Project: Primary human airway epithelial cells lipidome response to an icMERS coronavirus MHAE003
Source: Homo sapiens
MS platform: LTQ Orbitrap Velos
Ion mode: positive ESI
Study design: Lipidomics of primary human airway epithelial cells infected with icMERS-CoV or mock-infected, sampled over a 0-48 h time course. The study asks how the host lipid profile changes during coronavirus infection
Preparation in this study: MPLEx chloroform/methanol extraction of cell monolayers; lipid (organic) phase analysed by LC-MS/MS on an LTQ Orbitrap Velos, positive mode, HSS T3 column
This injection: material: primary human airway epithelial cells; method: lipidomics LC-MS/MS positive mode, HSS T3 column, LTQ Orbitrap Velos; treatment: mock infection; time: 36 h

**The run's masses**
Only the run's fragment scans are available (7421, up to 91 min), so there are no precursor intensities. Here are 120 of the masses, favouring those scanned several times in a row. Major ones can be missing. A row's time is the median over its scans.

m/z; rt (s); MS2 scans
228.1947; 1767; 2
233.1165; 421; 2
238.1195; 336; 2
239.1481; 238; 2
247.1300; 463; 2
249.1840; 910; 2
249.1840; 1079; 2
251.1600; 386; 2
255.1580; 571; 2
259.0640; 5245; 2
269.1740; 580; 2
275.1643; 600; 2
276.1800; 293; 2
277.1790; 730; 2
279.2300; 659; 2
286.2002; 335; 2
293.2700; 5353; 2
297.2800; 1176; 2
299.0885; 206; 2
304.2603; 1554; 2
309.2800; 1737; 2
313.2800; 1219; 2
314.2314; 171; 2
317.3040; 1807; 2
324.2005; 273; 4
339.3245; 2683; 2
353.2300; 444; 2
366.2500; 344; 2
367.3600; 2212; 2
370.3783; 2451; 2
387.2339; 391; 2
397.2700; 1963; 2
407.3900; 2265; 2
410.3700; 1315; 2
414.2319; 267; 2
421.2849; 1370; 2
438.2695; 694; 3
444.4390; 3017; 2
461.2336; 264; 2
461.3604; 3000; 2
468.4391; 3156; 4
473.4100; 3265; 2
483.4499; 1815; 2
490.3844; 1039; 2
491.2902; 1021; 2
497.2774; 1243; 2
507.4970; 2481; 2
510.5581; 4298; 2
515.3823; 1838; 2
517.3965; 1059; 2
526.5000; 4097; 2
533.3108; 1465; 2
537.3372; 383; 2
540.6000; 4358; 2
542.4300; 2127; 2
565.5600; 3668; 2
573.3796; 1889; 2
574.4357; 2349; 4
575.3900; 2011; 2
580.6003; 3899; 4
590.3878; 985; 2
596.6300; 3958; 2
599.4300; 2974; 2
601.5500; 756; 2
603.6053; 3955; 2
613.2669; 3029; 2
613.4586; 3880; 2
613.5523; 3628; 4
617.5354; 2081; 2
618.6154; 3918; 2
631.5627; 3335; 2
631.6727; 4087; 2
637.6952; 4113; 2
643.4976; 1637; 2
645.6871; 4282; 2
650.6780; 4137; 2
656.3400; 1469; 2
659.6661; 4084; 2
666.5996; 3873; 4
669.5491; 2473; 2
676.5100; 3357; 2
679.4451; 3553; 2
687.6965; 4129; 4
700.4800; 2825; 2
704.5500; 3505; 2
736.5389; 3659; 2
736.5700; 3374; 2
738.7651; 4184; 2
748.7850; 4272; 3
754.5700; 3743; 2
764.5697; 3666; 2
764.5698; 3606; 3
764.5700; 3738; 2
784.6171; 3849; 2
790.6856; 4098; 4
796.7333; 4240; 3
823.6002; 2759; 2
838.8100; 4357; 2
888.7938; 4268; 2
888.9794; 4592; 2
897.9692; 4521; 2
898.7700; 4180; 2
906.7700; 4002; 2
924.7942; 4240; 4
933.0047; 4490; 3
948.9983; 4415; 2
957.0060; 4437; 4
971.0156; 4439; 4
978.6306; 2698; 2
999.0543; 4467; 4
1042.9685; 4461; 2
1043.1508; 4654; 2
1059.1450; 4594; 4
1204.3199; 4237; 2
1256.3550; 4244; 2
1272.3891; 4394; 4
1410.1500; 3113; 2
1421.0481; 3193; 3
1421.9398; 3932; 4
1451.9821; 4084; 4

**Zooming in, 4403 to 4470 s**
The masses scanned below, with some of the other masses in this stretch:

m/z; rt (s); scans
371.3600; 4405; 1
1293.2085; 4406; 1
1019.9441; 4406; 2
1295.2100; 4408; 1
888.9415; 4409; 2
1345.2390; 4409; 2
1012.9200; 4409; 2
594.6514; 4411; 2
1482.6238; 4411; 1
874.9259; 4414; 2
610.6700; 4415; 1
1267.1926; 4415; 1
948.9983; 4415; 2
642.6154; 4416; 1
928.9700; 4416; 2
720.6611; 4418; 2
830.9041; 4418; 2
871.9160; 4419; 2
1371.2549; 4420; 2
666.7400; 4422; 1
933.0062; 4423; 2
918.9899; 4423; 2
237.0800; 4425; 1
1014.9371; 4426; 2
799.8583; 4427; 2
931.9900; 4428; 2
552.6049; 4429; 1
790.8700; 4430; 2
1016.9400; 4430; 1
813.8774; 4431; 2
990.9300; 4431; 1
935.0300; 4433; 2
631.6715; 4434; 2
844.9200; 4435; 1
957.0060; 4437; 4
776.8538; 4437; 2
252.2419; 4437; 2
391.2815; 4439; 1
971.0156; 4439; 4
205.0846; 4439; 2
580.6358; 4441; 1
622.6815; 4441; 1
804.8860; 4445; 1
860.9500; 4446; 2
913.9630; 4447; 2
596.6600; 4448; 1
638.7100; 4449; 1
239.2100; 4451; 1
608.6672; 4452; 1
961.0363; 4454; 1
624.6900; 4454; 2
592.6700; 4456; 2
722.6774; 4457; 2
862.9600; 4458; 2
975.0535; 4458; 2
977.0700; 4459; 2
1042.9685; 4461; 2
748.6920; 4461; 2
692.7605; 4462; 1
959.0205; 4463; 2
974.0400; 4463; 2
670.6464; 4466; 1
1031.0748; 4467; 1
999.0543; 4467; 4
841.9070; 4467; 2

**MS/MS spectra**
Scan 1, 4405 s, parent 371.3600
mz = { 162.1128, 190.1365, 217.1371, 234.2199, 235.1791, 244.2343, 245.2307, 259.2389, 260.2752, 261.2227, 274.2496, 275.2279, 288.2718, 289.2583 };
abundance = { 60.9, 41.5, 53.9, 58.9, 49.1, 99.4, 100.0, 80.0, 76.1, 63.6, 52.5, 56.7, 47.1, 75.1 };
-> Fragments with one fitting formula: 162.1128 C7H16NO3+. Formula: undetermined. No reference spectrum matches.

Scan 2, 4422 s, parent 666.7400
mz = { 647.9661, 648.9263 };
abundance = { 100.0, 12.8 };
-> Likely inorganic or metal-containing ion. A better scan would help confirm this. Confidence 0.63.

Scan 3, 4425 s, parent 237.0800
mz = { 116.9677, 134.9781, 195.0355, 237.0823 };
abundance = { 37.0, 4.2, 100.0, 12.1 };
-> Likely inorganic or metal-containing ion. Confidence 0.93.

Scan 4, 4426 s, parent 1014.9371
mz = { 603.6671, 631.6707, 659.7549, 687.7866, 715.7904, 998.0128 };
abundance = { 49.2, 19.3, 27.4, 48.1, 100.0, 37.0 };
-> Tentative composition C65H124NO6+. Confidence 0.87. Likely class: Glycerolipids.
Assigned peaks: 631.6707 = C44H87O+

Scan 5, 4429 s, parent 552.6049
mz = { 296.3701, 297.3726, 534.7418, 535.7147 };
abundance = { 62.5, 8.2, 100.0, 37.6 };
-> Tentative composition C37H78NO+. A better scan would help confirm this.

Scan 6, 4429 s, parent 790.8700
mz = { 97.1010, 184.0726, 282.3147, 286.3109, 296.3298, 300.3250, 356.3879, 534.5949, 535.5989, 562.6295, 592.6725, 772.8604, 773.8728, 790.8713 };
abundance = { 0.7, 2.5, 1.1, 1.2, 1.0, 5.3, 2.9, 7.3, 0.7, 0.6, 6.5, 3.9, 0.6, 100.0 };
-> Losses from the precursor: H2O to 772.8604. Fragments with one fitting formula: 97.1010 C7H13+. Formula: undetermined. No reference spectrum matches.

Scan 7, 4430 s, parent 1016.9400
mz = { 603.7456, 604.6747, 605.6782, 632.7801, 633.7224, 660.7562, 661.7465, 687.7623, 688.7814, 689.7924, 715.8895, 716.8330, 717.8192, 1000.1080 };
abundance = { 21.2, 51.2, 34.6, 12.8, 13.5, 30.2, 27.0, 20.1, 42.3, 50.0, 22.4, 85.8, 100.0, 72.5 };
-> Tentative composition C65H124NO6+. The selected precursor is its M+2 isotope peak. Confidence 0.56.

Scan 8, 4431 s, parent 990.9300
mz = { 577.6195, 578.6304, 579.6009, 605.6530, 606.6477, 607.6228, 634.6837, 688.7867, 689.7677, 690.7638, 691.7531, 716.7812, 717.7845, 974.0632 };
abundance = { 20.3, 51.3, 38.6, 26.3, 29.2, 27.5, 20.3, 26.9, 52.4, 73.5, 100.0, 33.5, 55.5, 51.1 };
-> Tentative composition C63H122NO6+. The selected precursor is its M+2 isotope peak.

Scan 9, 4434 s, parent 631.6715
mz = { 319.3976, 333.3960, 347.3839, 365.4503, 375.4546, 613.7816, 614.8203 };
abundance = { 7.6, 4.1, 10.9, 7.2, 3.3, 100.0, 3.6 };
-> Ion formula C44H87O+; adduct and structure open. A better scan would help confirm this. Some main peaks are unassigned, so the spectrum may be mixed.

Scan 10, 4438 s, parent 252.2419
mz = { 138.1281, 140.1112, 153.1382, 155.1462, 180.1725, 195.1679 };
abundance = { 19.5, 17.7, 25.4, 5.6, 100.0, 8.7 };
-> Tentative composition C15H30N3+. A better scan would help confirm this. Some main peaks are unassigned, so the spectrum may be mixed.

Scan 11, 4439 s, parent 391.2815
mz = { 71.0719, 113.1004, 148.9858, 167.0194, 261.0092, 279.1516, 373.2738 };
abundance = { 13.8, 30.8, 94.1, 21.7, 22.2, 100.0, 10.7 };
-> Tentative composition C24H39O4+. A better scan would help confirm this. Some main peaks are unassigned, so the spectrum may be mixed.

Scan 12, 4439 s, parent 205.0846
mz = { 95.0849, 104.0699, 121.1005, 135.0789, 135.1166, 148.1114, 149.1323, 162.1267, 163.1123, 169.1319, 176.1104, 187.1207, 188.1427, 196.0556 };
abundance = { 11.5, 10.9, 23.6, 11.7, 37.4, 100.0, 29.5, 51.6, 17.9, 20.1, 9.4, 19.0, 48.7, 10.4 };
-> Tentative composition C12H13O3+. This spectrum alone may not be enough to confirm it.

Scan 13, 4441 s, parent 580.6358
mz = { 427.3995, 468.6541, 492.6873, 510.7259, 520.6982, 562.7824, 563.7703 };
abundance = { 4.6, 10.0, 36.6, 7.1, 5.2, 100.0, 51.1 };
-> Ion formula C39H82NO+; adduct and structure open. A better scan would help confirm this.

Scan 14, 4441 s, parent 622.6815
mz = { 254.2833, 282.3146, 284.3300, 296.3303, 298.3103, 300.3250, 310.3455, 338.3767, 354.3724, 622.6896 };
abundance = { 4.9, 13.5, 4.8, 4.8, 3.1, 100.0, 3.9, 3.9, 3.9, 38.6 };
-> Tentative composition C42H88NO+. Confidence 0.67.
Assigned peaks: 622.6896 = C42H88NO+ (precursor); 300.3250 = C19H42NO+; 296.3303 = C20H42N+; 284.3300 = C19H42N+; 282.3146 = C19H40N+; 254.2833 = C17H36N+

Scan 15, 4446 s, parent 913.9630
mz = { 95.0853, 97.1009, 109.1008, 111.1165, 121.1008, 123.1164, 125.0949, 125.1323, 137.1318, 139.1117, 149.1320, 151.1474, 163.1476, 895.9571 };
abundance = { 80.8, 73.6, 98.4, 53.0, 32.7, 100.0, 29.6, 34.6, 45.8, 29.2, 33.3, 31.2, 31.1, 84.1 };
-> Losses from the precursor: H2O to 895.9571. Fragments with one fitting formula: 163.1476 C12H19+, 151.1474 C11H19+, 149.1320 C11H17+, 137.1318 C10H17+, 125.1323 C9H17+, 123.1164 C9H15+, 121.1008 C9H13+, 111.1165 C8H15+, 109.1008 C8H13+, 97.1009 C7H13+, 95.0853 C7H11+. Formula: undetermined. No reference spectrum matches.

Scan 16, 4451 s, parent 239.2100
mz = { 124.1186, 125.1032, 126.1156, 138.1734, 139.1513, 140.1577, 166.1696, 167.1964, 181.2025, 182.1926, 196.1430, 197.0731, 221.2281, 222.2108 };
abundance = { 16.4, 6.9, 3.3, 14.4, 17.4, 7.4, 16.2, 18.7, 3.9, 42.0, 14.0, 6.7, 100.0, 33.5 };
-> Ion formula C14H27N2O+; adduct and structure open. A better scan would help confirm this. Some main peaks are unassigned, so the spectrum may be mixed.

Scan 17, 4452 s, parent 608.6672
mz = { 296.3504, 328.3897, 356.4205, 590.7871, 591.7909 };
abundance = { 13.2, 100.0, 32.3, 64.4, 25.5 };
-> Tentative composition C41H86NO+. A better scan would help confirm this.

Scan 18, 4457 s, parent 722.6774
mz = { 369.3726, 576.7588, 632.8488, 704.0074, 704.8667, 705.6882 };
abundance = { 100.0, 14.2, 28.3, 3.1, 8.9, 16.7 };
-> Formula candidates: C49H88NO2+, score 0.16. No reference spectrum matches.

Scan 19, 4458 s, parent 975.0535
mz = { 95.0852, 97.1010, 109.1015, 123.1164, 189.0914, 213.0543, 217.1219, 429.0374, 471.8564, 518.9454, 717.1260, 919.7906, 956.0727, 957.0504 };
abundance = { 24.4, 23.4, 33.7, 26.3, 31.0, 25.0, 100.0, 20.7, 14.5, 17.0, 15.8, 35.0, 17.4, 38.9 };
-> Fragments with one fitting formula: 123.1164 C9H15+, 109.1015 C8H13+, 97.1010 C7H13+, 95.0852 C7H11+. Formula: undetermined. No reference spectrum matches.

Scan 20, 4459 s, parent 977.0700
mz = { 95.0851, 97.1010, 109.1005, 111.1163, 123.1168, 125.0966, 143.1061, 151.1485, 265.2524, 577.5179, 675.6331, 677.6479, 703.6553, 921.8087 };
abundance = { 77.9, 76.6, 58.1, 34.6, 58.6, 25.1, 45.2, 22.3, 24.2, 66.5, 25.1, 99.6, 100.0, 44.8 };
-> Fragments with one fitting formula: 151.1485 C11H19+, 125.0966 C8H13O+, 123.1168 C9H15+, 111.1163 C8H15+, 109.1005 C8H13+, 97.1010 C7H13+, 95.0851 C7H11+. Formula: undetermined. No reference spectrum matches.

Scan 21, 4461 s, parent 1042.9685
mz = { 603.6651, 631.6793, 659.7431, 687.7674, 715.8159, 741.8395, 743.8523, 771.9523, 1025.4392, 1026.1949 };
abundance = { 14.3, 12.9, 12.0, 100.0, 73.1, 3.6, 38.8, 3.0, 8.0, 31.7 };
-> Ion C67H128NO6+, likely [M+NH4]+ of C67H124O6; structure open.

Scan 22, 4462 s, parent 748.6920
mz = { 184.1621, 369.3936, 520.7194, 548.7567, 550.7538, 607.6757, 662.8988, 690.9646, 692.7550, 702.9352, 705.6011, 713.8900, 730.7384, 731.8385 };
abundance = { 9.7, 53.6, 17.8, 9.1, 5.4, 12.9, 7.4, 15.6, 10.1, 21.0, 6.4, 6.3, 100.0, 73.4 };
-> Tentative composition C51H90NO2+.

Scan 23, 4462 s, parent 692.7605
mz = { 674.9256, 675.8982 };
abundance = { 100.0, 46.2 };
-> Likely inorganic or metal-containing ion. Confidence 0.80.

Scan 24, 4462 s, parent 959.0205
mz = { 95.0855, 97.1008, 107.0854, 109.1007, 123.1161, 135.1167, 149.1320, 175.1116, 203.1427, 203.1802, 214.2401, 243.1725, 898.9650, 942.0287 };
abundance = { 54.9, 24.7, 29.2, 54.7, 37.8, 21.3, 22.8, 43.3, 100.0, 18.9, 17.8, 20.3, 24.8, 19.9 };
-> Fragments with one fitting formula: 149.1320 C11H17+, 135.1167 C10H15+, 123.1161 C9H15+, 109.1007 C8H13+, 107.0854 C8H11+, 97.1008 C7H13+, 95.0855 C7H11+. Formula: undetermined. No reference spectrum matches.

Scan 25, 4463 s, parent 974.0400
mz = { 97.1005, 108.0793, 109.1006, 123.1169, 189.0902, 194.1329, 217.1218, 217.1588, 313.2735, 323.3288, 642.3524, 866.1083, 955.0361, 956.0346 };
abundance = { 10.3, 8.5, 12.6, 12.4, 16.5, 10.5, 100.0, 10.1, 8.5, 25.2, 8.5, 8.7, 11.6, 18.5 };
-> Losses from the precursor: H2O to 956.0346. Fragments with one fitting formula: 123.1169 C9H15+, 109.1006 C8H13+, 97.1005 C7H13+. Formula: undetermined. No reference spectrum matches.

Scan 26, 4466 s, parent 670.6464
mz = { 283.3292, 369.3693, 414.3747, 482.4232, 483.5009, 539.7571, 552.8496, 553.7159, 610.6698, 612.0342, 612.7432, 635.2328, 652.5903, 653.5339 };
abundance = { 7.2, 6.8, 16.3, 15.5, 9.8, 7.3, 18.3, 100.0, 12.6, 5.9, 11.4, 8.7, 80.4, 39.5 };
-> Tentative composition C45H84NO2+. A better scan would help confirm this.

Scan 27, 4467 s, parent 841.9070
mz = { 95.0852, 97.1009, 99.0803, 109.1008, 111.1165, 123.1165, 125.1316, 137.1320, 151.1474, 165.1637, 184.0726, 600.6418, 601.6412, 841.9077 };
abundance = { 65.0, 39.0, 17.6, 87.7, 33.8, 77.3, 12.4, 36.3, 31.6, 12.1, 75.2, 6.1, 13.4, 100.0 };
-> Fragments with one fitting formula: 165.1637 C12H21+, 151.1474 C11H19+, 137.1320 C10H17+, 125.1316 C9H17+, 123.1165 C9H15+, 111.1165 C8H15+, 109.1008 C8H13+, 97.1009 C7H13+, 95.0852 C7H11+. Formula: undetermined. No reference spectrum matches.

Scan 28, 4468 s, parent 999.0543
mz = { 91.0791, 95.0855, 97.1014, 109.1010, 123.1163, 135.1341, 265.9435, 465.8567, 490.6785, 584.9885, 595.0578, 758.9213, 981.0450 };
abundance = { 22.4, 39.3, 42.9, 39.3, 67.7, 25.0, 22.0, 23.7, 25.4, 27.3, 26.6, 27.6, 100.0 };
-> Losses from the precursor: H2O to 981.0450. Fragments with one fitting formula: 123.1163 C9H15+, 109.1010 C8H13+, 97.1014 C7H13+, 95.0855 C7H11+. Formula: undetermined. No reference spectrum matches.

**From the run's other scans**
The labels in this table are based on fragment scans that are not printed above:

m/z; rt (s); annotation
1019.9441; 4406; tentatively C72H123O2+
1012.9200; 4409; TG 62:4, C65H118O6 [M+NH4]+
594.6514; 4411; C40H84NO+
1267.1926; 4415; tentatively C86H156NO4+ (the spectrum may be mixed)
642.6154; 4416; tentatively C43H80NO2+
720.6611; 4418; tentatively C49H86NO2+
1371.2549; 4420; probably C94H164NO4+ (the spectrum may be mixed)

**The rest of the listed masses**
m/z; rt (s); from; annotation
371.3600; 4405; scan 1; unassigned
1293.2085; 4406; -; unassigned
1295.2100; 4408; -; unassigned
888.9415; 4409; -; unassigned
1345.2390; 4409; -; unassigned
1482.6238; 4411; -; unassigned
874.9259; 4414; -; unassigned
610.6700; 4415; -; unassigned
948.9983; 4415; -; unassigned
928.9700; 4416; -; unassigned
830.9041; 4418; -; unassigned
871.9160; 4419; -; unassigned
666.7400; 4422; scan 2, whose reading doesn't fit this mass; unassigned
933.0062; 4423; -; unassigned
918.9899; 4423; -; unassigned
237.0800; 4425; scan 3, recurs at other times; probably an inorganic or metal-containing ion (perhaps background, or a peak's tail)
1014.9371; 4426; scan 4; tentatively C65H124NO6+
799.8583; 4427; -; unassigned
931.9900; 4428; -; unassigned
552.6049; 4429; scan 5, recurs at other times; tentatively C37H78NO+ (perhaps background, or a peak's tail)
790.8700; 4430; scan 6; unassigned
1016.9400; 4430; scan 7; perhaps an isotope peak of C65H124NO6+
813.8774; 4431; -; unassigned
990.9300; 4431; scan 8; perhaps an isotope peak of C63H122NO6+
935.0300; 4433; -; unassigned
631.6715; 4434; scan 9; probably C44H87O+ (the spectrum may be mixed)
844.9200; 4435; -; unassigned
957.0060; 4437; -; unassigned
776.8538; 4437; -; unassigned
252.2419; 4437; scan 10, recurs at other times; tentatively C15H30N3+ (the spectrum may be mixed) (perhaps background, or a peak's tail)
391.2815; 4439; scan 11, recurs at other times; tentatively C24H39O4+ (the spectrum may be mixed) (perhaps background, or a peak's tail)
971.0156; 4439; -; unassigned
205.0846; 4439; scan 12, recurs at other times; tentatively C12H13O3+ (perhaps background, or a peak's tail)
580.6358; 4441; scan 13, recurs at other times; probably C39H82NO+ (perhaps background, or a peak's tail)
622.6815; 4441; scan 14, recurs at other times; tentatively C42H88NO+ (perhaps background, or a peak's tail)
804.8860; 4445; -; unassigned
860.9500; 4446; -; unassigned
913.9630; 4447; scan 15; unassigned
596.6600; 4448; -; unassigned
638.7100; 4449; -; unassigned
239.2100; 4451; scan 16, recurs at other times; probably C14H27N2O+ (the spectrum may be mixed) (perhaps background, or a peak's tail)
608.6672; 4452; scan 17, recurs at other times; tentatively C41H86NO+ (perhaps background, or a peak's tail)
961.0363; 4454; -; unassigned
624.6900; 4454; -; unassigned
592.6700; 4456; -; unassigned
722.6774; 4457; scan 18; unassigned
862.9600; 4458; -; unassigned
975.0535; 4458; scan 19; unassigned
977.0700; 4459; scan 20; unassigned
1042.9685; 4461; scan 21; probably C67H124O6 [M+NH4]+
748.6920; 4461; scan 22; tentatively C51H90NO2+
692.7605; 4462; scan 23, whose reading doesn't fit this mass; unassigned
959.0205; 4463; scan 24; unassigned
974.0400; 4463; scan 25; unassigned
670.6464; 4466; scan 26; tentatively C45H84NO2+
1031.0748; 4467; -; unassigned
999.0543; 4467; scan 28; unassigned
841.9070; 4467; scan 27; unassigned